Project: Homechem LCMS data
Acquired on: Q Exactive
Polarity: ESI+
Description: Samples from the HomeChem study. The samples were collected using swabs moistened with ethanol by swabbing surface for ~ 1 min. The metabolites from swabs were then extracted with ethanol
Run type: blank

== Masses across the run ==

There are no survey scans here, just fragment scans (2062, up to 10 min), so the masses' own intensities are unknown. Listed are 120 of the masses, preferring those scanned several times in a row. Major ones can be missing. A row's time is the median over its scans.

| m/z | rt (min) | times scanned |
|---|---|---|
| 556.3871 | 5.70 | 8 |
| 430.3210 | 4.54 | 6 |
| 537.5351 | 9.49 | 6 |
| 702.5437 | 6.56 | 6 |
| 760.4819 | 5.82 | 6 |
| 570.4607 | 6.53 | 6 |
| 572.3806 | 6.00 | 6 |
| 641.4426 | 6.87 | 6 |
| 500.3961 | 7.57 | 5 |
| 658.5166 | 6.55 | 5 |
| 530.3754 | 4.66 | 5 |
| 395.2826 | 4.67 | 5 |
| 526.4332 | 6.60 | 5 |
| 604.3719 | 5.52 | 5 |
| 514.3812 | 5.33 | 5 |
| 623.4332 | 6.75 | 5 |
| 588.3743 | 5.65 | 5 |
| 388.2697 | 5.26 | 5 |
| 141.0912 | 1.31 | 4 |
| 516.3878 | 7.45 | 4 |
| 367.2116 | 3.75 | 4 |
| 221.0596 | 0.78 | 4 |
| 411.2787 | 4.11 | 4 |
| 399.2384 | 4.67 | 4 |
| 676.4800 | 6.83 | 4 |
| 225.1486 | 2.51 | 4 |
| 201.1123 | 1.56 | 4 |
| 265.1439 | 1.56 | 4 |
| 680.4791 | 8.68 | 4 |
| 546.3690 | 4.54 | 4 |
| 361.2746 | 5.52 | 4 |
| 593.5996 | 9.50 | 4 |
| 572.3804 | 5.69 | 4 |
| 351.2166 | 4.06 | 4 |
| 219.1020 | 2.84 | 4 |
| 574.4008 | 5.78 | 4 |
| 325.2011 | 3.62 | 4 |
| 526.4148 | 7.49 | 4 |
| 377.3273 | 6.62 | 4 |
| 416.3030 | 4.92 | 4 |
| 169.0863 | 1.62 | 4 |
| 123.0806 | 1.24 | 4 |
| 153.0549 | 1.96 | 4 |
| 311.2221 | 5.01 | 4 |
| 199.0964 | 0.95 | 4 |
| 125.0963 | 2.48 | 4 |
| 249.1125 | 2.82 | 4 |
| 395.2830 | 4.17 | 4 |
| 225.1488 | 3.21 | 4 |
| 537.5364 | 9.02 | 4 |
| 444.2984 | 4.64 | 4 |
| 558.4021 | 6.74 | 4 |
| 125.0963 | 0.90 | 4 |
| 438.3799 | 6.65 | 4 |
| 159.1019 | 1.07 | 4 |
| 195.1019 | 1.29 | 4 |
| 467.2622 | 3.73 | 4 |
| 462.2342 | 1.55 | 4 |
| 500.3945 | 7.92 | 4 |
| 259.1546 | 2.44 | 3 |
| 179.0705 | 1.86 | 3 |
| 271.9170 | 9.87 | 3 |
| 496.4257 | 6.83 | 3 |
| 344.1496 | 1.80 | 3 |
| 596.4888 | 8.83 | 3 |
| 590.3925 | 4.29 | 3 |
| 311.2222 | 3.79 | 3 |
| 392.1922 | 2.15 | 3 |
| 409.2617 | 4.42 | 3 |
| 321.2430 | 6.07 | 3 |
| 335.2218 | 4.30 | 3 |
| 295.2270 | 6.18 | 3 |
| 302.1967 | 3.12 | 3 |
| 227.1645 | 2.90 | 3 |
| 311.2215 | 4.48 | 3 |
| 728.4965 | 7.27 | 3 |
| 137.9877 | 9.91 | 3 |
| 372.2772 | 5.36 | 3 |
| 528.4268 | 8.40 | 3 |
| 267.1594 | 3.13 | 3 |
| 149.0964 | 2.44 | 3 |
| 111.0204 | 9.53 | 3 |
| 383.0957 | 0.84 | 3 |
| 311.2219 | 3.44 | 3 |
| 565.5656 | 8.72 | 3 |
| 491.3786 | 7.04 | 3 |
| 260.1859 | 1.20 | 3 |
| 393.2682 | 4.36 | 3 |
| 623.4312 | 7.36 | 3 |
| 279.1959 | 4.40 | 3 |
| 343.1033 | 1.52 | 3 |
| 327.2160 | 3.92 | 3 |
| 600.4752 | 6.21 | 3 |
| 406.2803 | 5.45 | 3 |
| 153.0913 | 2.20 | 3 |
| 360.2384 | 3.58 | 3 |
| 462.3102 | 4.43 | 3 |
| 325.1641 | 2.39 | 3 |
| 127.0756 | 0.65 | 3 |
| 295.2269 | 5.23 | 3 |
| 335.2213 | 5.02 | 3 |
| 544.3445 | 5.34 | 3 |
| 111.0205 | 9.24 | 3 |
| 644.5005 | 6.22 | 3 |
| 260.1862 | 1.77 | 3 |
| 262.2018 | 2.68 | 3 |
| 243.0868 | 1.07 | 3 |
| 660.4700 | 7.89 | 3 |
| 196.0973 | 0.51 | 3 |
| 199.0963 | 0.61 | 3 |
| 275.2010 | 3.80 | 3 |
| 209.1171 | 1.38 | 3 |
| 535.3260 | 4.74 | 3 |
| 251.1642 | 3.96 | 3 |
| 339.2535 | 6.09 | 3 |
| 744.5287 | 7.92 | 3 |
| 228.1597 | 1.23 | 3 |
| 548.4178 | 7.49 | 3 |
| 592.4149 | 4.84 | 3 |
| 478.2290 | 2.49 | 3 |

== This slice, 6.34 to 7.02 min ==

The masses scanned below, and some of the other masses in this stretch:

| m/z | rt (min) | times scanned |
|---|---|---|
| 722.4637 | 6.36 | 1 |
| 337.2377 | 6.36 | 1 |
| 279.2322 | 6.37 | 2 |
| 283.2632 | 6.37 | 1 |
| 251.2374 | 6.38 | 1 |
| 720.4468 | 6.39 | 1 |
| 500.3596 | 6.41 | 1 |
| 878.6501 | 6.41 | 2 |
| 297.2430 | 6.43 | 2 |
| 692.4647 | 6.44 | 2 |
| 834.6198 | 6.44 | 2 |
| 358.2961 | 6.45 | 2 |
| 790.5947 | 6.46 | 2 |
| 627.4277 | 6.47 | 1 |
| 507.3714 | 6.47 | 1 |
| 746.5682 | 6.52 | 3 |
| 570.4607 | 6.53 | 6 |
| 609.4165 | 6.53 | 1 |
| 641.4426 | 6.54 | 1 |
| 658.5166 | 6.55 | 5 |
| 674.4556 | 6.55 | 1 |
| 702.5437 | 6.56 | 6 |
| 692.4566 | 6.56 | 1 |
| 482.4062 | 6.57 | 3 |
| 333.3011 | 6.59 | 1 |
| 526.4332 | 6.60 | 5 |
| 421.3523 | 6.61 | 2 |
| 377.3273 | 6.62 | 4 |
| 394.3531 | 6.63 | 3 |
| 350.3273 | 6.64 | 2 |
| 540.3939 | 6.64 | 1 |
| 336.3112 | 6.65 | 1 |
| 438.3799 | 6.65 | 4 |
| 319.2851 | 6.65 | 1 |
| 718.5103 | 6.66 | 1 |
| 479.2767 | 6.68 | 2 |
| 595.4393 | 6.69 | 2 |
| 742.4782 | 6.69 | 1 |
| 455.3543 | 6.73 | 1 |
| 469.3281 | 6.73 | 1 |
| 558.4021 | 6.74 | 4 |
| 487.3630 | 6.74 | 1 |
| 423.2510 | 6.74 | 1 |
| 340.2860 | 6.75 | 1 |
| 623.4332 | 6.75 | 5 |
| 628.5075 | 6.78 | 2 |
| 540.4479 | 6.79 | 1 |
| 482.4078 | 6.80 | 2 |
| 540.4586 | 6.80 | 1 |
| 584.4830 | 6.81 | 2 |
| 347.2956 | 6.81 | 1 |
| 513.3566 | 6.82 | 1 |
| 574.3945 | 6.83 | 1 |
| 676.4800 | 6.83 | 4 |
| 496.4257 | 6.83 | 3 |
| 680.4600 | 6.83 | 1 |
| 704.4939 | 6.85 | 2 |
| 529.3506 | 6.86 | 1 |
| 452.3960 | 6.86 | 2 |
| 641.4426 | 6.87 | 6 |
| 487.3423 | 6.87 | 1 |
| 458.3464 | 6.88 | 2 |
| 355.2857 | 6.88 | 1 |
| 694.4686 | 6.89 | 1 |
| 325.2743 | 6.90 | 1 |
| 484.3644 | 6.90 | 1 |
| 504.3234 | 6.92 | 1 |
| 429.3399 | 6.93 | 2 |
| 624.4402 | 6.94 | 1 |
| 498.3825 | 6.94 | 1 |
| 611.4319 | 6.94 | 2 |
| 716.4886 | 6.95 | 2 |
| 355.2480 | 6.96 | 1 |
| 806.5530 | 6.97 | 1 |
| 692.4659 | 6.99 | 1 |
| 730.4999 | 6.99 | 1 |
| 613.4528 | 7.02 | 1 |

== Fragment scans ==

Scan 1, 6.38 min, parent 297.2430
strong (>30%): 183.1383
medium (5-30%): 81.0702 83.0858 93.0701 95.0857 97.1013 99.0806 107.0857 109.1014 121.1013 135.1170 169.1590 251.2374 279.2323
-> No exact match. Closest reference: FA 18:3 ([M+H]+ 279.2319), shifted by +18.0106 (+H2O). Ion formula C18H33O3+. Treat the relationship as a lead only.
Peak formulas, by exact mass: 279.2323 = C18H31O2+ (H2O lost) | 251.2374 = C17H31O+ (CH2O2 lost) | 183.1383 = C11H19O2+ | 169.1590 = C11H21O+ | 135.1170 = C10H15+ | 109.1014 = C8H13+ | 107.0857 = C8H11+ | 99.0806 = C6H11O+ | 97.1013 = C7H13+ | 95.0857 = C7H11+ | 93.0701 = C7H9+ | 83.0858 = C6H11+ | 81.0702 = C6H9+

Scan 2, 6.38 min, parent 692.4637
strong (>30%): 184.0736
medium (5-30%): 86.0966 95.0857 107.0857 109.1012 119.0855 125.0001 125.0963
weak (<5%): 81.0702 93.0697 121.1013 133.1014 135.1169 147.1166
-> Formula only (level 4): ion C39H67NO7P+; adduct uncertain.
Peak formulas, by exact mass: 184.0736 = C5H15NO4P+ | 135.1169 = C10H15+ | 125.0001 = C2H6O4P+ | 119.0855 = C9H11+ | 109.1012 = C8H13+ | 107.0857 = C8H11+ | 95.0857 = C7H11+ | 93.0697 = C7H9+ | 86.0966 = C5H12N+ | 81.0702 = C6H9+

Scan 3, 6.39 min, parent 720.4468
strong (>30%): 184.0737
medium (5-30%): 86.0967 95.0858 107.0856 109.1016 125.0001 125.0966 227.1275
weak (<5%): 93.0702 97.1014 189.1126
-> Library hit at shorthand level: PC 28:3;O3 | C36H66NO11P | [M+H]+. Belongs to phosphatidylcholine.
Peak formulas, by exact mass: 227.1275 = C12H19O4+ | 189.1126 = C9H17O4+ | 184.0737 = C5H15NO4P+ | 125.0001 = C2H6O4P+ | 109.1016 = C8H13+ | 107.0856 = C8H11+ | 97.1014 = C7H13+ | 95.0858 = C7H11+ | 93.0702 = C7H9+ | 86.0967 = C5H12N+

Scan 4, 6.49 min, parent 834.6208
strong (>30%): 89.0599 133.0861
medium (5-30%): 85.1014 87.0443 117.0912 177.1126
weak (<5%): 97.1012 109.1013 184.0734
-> [M+NH4]+ of C41H84O15; a weak lead is CCCCCCCCCCCCCOCCOCCOCCOCCOCCOCCOCCOCCOCCOCCOCCOCCOCCOCCO or something close to it. Likely class: Organooxygen compounds.
Peak formulas, by exact mass: 177.1126 = C8H17O4+ | 117.0912 = C6H13O2+ | 109.1013 = C8H13+ | 97.1012 = C7H13+ | 89.0599 = C4H9O2+ | 87.0443 = C4H7O2+ | 85.1014 = C6H13+
Candidates for C41H84O15 [M+NH4]+, with the chance of each: CCCCCCCCCCCCCOCCOCCOCCOCCOCCOCCOCCOCCOCCOCCOCCOCCOCCOCCO, p=0.37 | CC(C)CCCCCCCCCCOCCOCCOCCOCCOCCOCCOCCOCCOCCOCCOCCOCCOCCOCCO, p=0.05 | other, p=0.58

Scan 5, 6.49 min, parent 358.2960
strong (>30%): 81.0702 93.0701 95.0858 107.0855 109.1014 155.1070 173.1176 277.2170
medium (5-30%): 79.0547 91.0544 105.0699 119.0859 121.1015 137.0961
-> Ion formula probably C20H40NO4+.
Peak formulas, by exact mass: 277.2170 = C18H29O2+ | 173.1176 = C9H17O3+ | 155.1070 = C9H15O2+ | 137.0961 = C9H13O+ | 119.0859 = C9H11+ | 109.1014 = C8H13+ | 107.0855 = C8H11+ | 105.0699 = C8H9+ | 95.0858 = C7H11+ | 93.0701 = C7H9+ | 91.0544 = C7H7+ | 81.0702 = C6H9+ | 79.0547 = C6H7+

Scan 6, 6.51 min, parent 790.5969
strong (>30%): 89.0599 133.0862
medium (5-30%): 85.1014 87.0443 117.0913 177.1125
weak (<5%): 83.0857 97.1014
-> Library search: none. No confident formula. Fragments with one fitting formula: 117.0913 C6H13O2+, 89.0599 C4H9O2+, 87.0443 C4H7O2+, 85.1014 C6H13+. Often a marker: 89.0599 (polyethylene glycol unit); isomers are possible.

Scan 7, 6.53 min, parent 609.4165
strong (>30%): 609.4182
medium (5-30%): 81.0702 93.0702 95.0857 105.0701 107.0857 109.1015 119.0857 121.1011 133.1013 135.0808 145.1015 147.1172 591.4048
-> Ion formula probably C38H57O6+.
Peak formulas, by exact mass: 609.4182 = precursor | 591.4048 = C38H55O5+ (H2O lost) | 119.0857 = C9H11+ | 109.1015 = C8H13+ | 107.0857 = C8H11+ | 105.0701 = C8H9+ | 95.0857 = C7H11+ | 93.0702 = C7H9+ | 81.0702 = C6H9+

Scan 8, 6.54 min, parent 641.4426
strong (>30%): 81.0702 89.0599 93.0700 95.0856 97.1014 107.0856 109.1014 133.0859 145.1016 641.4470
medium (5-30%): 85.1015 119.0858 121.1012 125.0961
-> Ion formula probably C39H61O7+. Another ion of the same compound would help confirm this.
Peak formulas, by exact mass: 641.4470 = precursor | 119.0858 = C9H11+ | 109.1014 = C8H13+ | 107.0856 = C8H11+ | 97.1014 = C7H13+ | 95.0856 = C7H11+ | 93.0700 = C7H9+ | 85.1015 = C6H13+ | 81.0702 = C6H9+

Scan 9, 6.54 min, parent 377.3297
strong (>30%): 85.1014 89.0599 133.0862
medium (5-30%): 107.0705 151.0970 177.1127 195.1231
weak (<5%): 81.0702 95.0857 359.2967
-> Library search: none. No confident formula. Fragments with one fitting formula: 107.0705 C4H11O3+, 89.0599 C4H9O2+, 85.1014 C6H13+. Often a marker: 89.0599 (polyethylene glycol unit); isomers are possible.

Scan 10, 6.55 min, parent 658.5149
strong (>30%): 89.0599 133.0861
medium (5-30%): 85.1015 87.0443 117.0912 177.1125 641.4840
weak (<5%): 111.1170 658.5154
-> [M+NH4]+ of C33H68O11; a weak lead is C13-Alcohol-10-ethoxylate, CCCCCCCCCCCCCOCCOCCOCCOCCOCCOCCOCCOCCOCCOCCO or something close to it. Likely class: Organooxygen compounds.
Peak formulas, by exact mass: 658.5154 = precursor | 641.4840 = C33H69O11+ (NH3 lost) | 177.1125 = C8H17O4+ | 117.0912 = C6H13O2+ | 111.1170 = C8H15+ | 89.0599 = C4H9O2+ | 87.0443 = C4H7O2+ | 85.1015 = C6H13+
Candidates for C33H68O11 [M+NH4]+, with the chance of each: C13-Alcohol-10-ethoxylate, CCCCCCCCCCCCCOCCOCCOCCOCCOCCOCCOCCOCCOCCOCCO, p=0.41 | CC(C)CCCCCCCCCCOCCOCCOCCOCCOCCOCCOCCOCCOCCOCCO, p=0.05 | other, p=0.54

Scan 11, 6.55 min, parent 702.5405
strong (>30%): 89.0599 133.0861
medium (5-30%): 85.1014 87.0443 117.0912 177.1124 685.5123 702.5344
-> Likely formula C35H72O12 ([M+NH4]+, ion C35H76NO12+). Likely class: Organooxygen compounds.
Peak formulas, by exact mass: 702.5344 = precursor | 685.5123 = C35H73O12+ (NH3 lost) | 177.1124 = C8H17O4+ | 117.0912 = C6H13O2+ | 89.0599 = C4H9O2+ | 87.0443 = C4H7O2+ | 85.1014 = C6H13+
Candidates for C35H72O12 [M+NH4]+, with the chance of each: CCCCCCCCCCCCCOCCOCCOCCOCCOCCOCCOCCOCCOCCOCCOCCO, p=0.47 | CC(C)CCCCCCCCCCOCCOCCOCCOCCOCCOCCOCCOCCOCCOCCOCCO, p=0.04 | other, p=0.49

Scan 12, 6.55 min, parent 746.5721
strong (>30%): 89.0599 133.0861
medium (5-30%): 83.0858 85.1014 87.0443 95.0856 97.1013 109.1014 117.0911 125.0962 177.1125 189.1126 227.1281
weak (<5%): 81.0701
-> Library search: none. No confident formula. Fragments with one fitting formula: 117.0911 C6H13O2+, 109.1014 C8H13+, 97.1013 C7H13+, 95.0856 C7H11+, 89.0599 C4H9O2+, 87.0443 C4H7O2+, 85.1014 C6H13+, 83.0858 C6H11+. Often a marker: 89.0599 (polyethylene glycol unit); isomers are possible.

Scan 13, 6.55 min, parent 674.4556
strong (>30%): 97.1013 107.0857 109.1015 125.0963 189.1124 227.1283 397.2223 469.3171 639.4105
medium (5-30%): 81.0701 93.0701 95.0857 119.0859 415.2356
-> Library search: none. No confident formula. Fragments with one fitting formula: 119.0859 C9H11+, 109.1015 C8H13+, 107.0857 C8H11+, 97.1013 C7H13+, 95.0857 C7H11+, 93.0701 C7H9+, 81.0701 C6H9+.

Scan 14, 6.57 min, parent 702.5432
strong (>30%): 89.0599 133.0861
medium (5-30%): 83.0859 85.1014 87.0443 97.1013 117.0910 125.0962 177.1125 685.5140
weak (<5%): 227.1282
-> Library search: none. No confident formula. Fragments with one fitting formula: 97.1013 C7H13+, 89.0599 C4H9O2+, 87.0443 C4H7O2+, 85.1014 C6H13+, 83.0859 C6H11+. Often a marker: 89.0599 (polyethylene glycol unit); isomers are possible.

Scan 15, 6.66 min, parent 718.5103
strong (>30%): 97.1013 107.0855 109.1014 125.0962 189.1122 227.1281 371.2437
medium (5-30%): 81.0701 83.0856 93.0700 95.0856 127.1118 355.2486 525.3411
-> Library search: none. Candidate ion formulas, none certain: C38H72NO11+ 0.64. If C38H72NO11+: assigned ions: 371.2437 C20H35O6+, 355.2486 C20H35O5+, 227.1281 C12H19O4+, 189.1122 C9H17O4+, 127.1118 C8H15O+, 109.1014 C8H13+, 107.0855 C8H11+, 97.1013 C7H13+, 95.0856 C7H11+, 93.0700 C7H9+, 83.0856 C6H11+, 81.0701 C6H9+.

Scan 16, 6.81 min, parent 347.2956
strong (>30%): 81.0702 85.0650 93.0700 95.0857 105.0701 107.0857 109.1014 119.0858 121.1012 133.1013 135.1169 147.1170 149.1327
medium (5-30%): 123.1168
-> Ion formula C23H39O2+; adduct and structure open.
Peak formulas, by exact mass: 149.1327 = C11H17+ | 135.1169 = C10H15+ | 123.1168 = C9H15+ | 119.0858 = C9H11+ | 109.1014 = C8H13+ | 107.0857 = C8H11+ | 105.0701 = C8H9+ | 95.0857 = C7H11+ | 93.0700 = C7H9+ | 85.0650 = C5H9O+ | 81.0702 = C6H9+

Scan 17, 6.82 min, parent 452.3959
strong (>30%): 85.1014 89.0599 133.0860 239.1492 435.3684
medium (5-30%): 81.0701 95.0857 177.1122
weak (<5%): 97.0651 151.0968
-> [M+NH4]+ of C24H50O6; a weak lead is CCCCCCCCCCCCCCOCCOCCOCCOCCOCCO or something close to it. Likely class: Organooxygen compounds.
Peak formulas, by exact mass: 435.3684 = C24H51O6+ (NH3 lost) | 239.1492 = C10H23O6+ | 151.0968 = C6H15O4+ | 97.0651 = C6H9O+ | 95.0857 = C7H11+ | 85.1014 = C6H13+ | 81.0701 = C6H9+

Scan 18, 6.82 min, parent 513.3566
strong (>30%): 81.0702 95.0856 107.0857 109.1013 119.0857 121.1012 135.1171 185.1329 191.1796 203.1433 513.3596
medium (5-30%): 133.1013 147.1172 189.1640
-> The ion is best explained as C32H49O5+.
Peak formulas, by exact mass: 513.3596 = precursor | 203.1433 = C14H19O+ | 191.1796 = C14H23+ | 189.1640 = C14H21+ | 185.1329 = C14H17+ | 135.1171 = C10H15+ | 119.0857 = C9H11+ | 109.1013 = C8H13+ | 107.0857 = C8H11+ | 95.0856 = C7H11+ | 81.0702 = C6H9+

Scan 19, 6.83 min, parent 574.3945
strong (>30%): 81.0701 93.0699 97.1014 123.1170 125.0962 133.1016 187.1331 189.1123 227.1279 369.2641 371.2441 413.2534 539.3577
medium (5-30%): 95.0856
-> Ion formula probably C30H56NO9+.
Peak formulas, by exact mass: 539.3577 = C30H51O8+ (H2O + NH3 lost) | 413.2534 = C22H37O7+ | 371.2441 = C20H35O6+ | 369.2641 = C21H37O5+ | 227.1279 = C12H19O4+ | 189.1123 = C9H17O4+ | 187.1331 = C10H19O3+ | 123.1170 = C9H15+ | 97.1014 = C7H13+ | 95.0856 = C7H11+ | 93.0699 = C7H9+ | 81.0701 = C6H9+

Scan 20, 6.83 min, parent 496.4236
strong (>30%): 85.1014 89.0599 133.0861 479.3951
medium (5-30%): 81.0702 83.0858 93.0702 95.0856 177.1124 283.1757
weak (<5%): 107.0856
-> Likely formula C26H54O7 ([M+NH4]+, ion C26H58NO7+). Likely class: Organooxygen compounds. This scan alone may not settle the call.
Peak formulas, by exact mass: 479.3951 = C26H55O7+ (NH3 lost) | 283.1757 = C12H27O7+ | 107.0856 = C8H11+ | 95.0856 = C7H11+ | 93.0702 = C7H9+ | 85.1014 = C6H13+ | 83.0858 = C6H11+ | 81.0702 = C6H9+
Candidates for C26H54O7 [M+NH4]+, with the chance of each: 3,6,9,12,15,18-Hexaoxadotriacontan-1-ol, CCCCCCCCCCCCCCOCCOCCOCCOCCOCCOCCO, p=0.33 | other, p=0.67

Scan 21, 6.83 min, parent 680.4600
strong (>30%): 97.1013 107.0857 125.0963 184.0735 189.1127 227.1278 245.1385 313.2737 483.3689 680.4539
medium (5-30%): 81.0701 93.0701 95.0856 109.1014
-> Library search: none. Candidate ion formulas, none certain: C34H66NO12+ 0.39. Fragments with one fitting formula: 109.1014 C8H13+, 107.0857 C8H11+, 97.1013 C7H13+, 95.0856 C7H11+, 93.0701 C7H9+, 81.0701 C6H9+.

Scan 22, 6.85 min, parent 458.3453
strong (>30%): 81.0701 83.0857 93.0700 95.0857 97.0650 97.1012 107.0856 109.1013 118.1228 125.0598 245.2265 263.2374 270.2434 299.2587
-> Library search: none. No confident formula. Fragments with one fitting formula: 125.0598 C7H9O2+, 118.1228 C6H16NO+, 109.1013 C8H13+, 107.0856 C8H11+, 97.1012 C7H13+, 97.0650 C6H9O+, 95.0857 C7H11+, 93.0700 C7H9+, 83.0857 C6H11+, 81.0701 C6H9+.

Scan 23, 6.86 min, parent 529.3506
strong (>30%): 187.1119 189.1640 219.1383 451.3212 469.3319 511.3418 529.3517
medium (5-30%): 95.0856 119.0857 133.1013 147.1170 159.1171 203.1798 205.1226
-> Ion formula probably C30H50NaO6+. This scan alone may not settle the call.
Peak formulas, by exact mass: 529.3517 = precursor | 511.3418 = C30H48NaO5+ (H2O lost) | 219.1383 = C14H19O2+ | 205.1226 = C13H17O2+ | 203.1798 = C15H23+ | 189.1640 = C14H21+ | 187.1119 = C13H15O+ | 159.1171 = C12H15+ | 119.0857 = C9H11+ | 95.0856 = C7H11+

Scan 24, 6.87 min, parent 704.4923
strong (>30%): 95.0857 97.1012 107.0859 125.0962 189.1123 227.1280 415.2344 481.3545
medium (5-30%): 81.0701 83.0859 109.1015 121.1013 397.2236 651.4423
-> Likely formula C37H66O11 ([M+NH4]+, ion C37H70NO11+).
Peak formulas, by exact mass: 481.3545 = C28H49O6+ | 415.2344 = C21H35O8+ | 227.1280 = C12H19O4+ | 189.1123 = C9H17O4+ | 109.1015 = C8H13+ | 107.0859 = C8H11+ | 97.1012 = C7H13+ | 95.0857 = C7H11+ | 83.0859 = C6H11+ | 81.0701 = C6H9+

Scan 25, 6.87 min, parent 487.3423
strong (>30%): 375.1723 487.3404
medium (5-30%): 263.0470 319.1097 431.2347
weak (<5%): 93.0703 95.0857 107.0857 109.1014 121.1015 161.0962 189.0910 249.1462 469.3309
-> Ion formula probably C30H47O5+. Another ion of the same compound would help confirm this.

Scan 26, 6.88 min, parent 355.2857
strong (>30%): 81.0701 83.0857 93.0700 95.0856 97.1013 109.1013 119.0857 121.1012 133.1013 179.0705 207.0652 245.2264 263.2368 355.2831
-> Likely formula C21H38O4 ([M+H]+, ion C21H39O4+).
Peak formulas, by exact mass: 355.2831 = precursor | 263.2368 = C18H31O+ (C3H8O3 lost) | 245.2264 = C18H29+ | 119.0857 = C9H11+ | 109.1013 = C8H13+ | 97.1013 = C7H13+ | 95.0856 = C7H11+ | 93.0700 = C7H9+ | 83.0857 = C6H11+ | 81.0701 = C6H9+

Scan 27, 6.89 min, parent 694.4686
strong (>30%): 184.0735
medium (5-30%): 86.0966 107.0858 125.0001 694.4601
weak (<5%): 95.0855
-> Ion formula C35H69NO10P+; adduct and structure open. Likely class: Glycerophospholipids.
Peak formulas, by exact mass: 694.4601 = precursor | 184.0735 = C5H15NO4P+ | 125.0001 = C2H6O4P+ | 107.0858 = C8H11+ | 95.0855 = C7H11+ | 86.0966 = C5H12N+

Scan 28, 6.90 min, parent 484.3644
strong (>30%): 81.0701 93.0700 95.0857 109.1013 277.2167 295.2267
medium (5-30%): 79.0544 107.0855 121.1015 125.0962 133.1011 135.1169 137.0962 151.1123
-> Likely formula C27H46O6 ([M+NH4]+, ion C27H50NO6+).
Peak formulas, by exact mass: 295.2267 = C18H31O3+ | 277.2167 = C18H29O2+ | 151.1123 = C10H15O+ | 137.0962 = C9H13O+ | 135.1169 = C10H15+ | 109.1013 = C8H13+ | 107.0855 = C8H11+ | 95.0857 = C7H11+ | 93.0700 = C7H9+ | 81.0701 = C6H9+ | 79.0544 = C6H7+

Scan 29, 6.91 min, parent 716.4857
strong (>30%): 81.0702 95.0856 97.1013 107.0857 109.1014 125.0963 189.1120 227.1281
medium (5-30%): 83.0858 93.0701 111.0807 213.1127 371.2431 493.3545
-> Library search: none. Candidate ion formulas, none certain: C38H71NO9P+ 0.61. If right, neutral C38H70NO9P, [M+H]+. If C38H71NO9P+: assigned product ions: 493.3545 C29H49O6+, 371.2431 C20H35O6+, 227.1281 C12H19O4+, 213.1127 C11H17O4+, 189.1120 C9H17O4+, 111.0807 C7H11O+, 109.1014 C8H13+, 107.0857 C8H11+, 97.1013 C7H13+, 95.0856 C7H11+, 93.0701 C7H9+, 83.0858 C6H11+, 81.0702 C6H9+.

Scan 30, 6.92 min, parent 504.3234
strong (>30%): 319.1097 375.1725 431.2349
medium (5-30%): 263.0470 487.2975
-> Tentatively CC(C)(C)c1cc2c(c(C(C)(C)C)c1)OP(=O)(O)Oc1c(cc(C(C)(C)C)cc1C(C)(C)C)C2 (C29H43O4P, [M+NH4]+).
Peak formulas, by exact mass: 487.2975 = C29H44O4P+ (NH3 lost) | 431.2349 = C25H36O4P+ (C4H11N lost) | 375.1725 = C21H28O4P+ | 319.1097 = C17H20O4P+ | 263.0470 = C13H12O4P+
Candidates for C29H43O4P [M+NH4]+, with the chance of each: CC(C)(C)c1cc2c(c(C(C)(C)C)c1)OP(=O)(O)Oc1c(cc(C(C)(C)C)cc1C(C)(C)C)C2, p=0.63 | other, p=0.37

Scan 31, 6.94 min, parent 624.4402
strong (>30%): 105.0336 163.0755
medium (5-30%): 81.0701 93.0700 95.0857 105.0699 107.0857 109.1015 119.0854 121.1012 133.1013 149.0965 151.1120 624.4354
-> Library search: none. Candidate ion formulas, none certain: C35H63NO6P+ 0.72; C42H58NO3+ 0.21. If right, neutral C35H62NO6P, [M+H]+. If C35H63NO6P+: fragment formulas: 163.0755 C10H11O2+, 151.1120 C10H15O+, 119.0854 C9H11+, 109.1015 C8H13+, 107.0857 C8H11+, 105.0699 C8H9+, 105.0336 C7H5O+, 95.0857 C7H11+, 93.0700 C7H9+, 81.0701 C6H9+.

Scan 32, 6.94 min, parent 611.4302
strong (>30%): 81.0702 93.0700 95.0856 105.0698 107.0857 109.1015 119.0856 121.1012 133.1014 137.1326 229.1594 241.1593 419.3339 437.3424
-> Ion formula probably C38H59O6+. This scan alone may not settle the call.
Peak formulas, by exact mass: 437.3424 = C30H45O2+ | 241.1593 = C17H21O+ | 229.1594 = C16H21O+ | 137.1326 = C10H17+ | 119.0856 = C9H11+ | 109.1015 = C8H13+ | 107.0857 = C8H11+ | 105.0698 = C8H9+ | 95.0856 = C7H11+ | 93.0700 = C7H9+ | 81.0702 = C6H9+

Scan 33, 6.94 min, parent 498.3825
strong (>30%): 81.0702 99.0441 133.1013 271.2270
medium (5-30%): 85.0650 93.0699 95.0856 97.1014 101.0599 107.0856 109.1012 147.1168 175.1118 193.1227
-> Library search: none. No confident formula. Fragments with one fitting formula: 109.1012 C8H13+, 107.0856 C8H11+, 101.0599 C5H9O2+, 99.0441 C5H7O2+, 97.1014 C7H13+, 95.0856 C7H11+, 93.0699 C7H9+, 85.0650 C5H9O+, 81.0702 C6H9+.

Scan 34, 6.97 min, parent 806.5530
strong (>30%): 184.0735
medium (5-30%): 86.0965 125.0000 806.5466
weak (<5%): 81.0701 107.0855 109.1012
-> Ion formula C42H81NO11P+; adduct and structure open. Likely class: Glycerophospholipids. This scan alone may not settle the call.
Peak formulas, by exact mass: 806.5466 = precursor | 184.0735 = C5H15NO4P+ | 125.0000 = C2H6O4P+ | 109.1012 = C8H13+ | 107.0855 = C8H11+ | 86.0965 = C5H12N+ | 81.0701 = C6H9+

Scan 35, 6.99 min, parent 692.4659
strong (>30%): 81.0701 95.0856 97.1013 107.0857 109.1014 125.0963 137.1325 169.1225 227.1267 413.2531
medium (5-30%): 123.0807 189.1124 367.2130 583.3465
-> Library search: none. No confident formula. Fragments with one fitting formula: 137.1325 C10H17+, 109.1014 C8H13+, 107.0857 C8H11+, 97.1013 C7H13+, 95.0856 C7H11+, 81.0701 C6H9+.

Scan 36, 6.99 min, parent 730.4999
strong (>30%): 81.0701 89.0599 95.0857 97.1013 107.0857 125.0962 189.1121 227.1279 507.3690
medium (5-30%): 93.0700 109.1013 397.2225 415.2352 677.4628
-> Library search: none. Candidate ion formulas, none certain: C39H73NO9P+ 0.19. Fragments with one fitting formula: 109.1013 C8H13+, 107.0857 C8H11+, 97.1013 C7H13+, 95.0857 C7H11+, 93.0700 C7H9+, 89.0599 C4H9O2+, 81.0701 C6H9+. Often a marker: 89.0599 (polyethylene glycol unit); isomers are possible.

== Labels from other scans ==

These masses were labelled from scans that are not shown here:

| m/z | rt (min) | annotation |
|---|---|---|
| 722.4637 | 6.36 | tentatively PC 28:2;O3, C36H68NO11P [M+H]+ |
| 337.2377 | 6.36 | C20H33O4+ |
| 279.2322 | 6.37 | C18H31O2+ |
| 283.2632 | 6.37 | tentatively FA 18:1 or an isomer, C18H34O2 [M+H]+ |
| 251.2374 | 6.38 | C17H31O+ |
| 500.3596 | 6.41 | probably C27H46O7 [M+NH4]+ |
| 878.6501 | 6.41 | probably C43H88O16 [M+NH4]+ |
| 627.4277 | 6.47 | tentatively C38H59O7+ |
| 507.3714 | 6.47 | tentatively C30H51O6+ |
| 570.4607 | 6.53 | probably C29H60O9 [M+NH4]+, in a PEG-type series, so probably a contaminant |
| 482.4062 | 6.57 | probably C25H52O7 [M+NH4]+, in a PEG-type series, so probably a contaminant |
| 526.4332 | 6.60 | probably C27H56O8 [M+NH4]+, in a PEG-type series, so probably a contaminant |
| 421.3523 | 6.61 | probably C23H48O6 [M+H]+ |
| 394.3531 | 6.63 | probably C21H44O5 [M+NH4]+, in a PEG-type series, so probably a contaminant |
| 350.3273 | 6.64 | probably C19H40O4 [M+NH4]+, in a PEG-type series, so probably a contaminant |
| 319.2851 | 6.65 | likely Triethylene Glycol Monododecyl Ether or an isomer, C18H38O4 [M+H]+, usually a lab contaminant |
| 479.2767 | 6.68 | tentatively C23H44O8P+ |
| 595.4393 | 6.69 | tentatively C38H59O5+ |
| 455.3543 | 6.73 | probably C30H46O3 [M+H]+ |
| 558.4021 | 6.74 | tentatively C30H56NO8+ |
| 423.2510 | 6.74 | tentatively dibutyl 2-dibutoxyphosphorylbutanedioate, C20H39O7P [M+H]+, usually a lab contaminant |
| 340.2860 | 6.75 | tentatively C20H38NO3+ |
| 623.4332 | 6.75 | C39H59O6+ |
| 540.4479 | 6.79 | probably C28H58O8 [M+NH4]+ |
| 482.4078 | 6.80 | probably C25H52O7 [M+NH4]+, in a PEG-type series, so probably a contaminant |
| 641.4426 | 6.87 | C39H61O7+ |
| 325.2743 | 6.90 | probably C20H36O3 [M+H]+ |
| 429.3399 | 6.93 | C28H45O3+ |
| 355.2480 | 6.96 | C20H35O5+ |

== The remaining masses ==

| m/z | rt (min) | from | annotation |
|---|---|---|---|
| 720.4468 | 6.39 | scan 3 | putatively PC 28:3;O3, C36H66NO11P [M+H]+ |
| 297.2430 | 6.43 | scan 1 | C18H33O3+ |
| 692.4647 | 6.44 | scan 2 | C39H67NO7P+ |
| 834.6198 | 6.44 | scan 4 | tentatively CCCCCCCCCCCCCOCCOCCOCCOCCOCCOCCOCCOCCOCCOCCOCCOCCOCCOCCO or an isomer, C41H84O15 [M+NH4]+, usually a lab contaminant |
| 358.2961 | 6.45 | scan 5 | tentatively C20H40NO4+ |
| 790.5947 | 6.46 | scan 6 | unassigned |
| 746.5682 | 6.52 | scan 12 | unassigned |
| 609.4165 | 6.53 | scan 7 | tentatively C38H57O6+ |
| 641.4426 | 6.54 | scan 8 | tentatively C39H61O7+ |
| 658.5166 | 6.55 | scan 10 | tentatively C13-Alcohol-10-ethoxylate or an isomer, C33H68O11 [M+NH4]+, usually a lab contaminant |
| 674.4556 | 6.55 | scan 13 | unassigned |
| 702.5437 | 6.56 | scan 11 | probably C35H72O12 [M+NH4]+ |
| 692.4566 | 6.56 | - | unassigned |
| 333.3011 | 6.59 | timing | probably [M+H]+ of the molecule that gives 350.3273 (C19H40O4), in a PEG-type series, so probably a contaminant |
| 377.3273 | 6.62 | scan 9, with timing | probably [M+H]+ of the molecule that gives 394.3531 (C21H44O5), in a PEG-type series, so probably a contaminant |
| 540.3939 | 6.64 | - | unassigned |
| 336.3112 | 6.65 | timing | probably [M+NH4]+ of the molecule that gives 319.2851 (likely Triethylene Glycol Monododecyl Ether or an isomer), usually a lab contaminant |
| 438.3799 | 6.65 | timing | probably [M+NH4]+ of the molecule that gives 421.3523 (C23H48O6) |
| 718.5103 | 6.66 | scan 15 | unassigned |
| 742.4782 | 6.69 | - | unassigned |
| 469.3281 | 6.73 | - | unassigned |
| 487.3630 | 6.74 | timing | probably [M+Na]+ of the molecule that gives 482.4078 (C25H52O7), in a PEG-type series, so probably a contaminant |
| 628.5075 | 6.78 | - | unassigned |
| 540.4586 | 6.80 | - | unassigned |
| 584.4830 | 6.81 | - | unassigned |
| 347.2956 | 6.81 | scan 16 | C23H39O2+ |
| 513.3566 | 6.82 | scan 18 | C32H49O5+ |
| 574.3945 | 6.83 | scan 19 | tentatively C30H56NO9+ |
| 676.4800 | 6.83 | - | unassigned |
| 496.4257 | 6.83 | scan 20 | probably C26H54O7 [M+NH4]+ |
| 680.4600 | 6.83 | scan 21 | unassigned |
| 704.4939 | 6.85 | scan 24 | probably C37H66O11 [M+NH4]+ |
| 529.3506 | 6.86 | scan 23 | tentatively C30H50NaO6+ |
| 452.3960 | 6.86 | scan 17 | tentatively CCCCCCCCCCCCCCOCCOCCOCCOCCOCCO or an isomer, C24H50O6 [M+NH4]+, usually a lab contaminant |
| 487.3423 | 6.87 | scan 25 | tentatively C30H47O5+ |
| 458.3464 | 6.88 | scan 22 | unassigned |
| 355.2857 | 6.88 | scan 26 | probably C21H38O4 [M+H]+ |
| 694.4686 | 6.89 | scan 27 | C35H69NO10P+ |
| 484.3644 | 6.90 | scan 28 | probably C27H46O6 [M+NH4]+ |
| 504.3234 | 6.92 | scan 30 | tentatively CC(C)(C)c1cc2c(c(C(C)(C)C)c1)OP(=O)(O)Oc1c(cc(C(C)(C)C)cc1C(C)(C)C)C2, C29H43O4P [M+NH4]+, usually a lab contaminant |
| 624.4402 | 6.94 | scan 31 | unassigned |
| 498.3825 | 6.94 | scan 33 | unassigned |
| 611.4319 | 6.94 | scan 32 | tentatively C38H59O6+ |
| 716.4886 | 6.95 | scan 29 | unassigned |
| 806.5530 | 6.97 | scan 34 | probably C42H81NO11P+ |
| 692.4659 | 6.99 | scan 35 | unassigned |
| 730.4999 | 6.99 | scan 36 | unassigned |
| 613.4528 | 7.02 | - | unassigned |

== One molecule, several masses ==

- At 6.61 min, 2 masses probably come from one molecule, C23H48O6: 421.3523 [M+H]+ and 438.3799 [M+NH4]+.
- At 6.63 min, 2 masses probably come from one molecule, C21H44O5, in a PEG-type series, so probably a contaminant: 394.3531 [M+NH4]+ and 377.3273 [M+H]+.
- At 6.64 min, 2 masses probably come from one molecule, C19H40O4, in a PEG-type series, so probably a contaminant: 350.3273 [M+NH4]+ and 333.3011 [M+H]+.
- At 6.65 min, 2 masses probably come from one molecule, likely Triethylene Glycol Monododecyl Ether or an isomer (C18H38O4), usually a lab contaminant: 319.2851 [M+H]+ and 336.3112 [M+NH4]+.
- At 6.80 min, 2 masses probably come from one molecule, C25H52O7, in a PEG-type series, so probably a contaminant: 482.4078 [M+NH4]+ and 487.3630 [M+Na]+.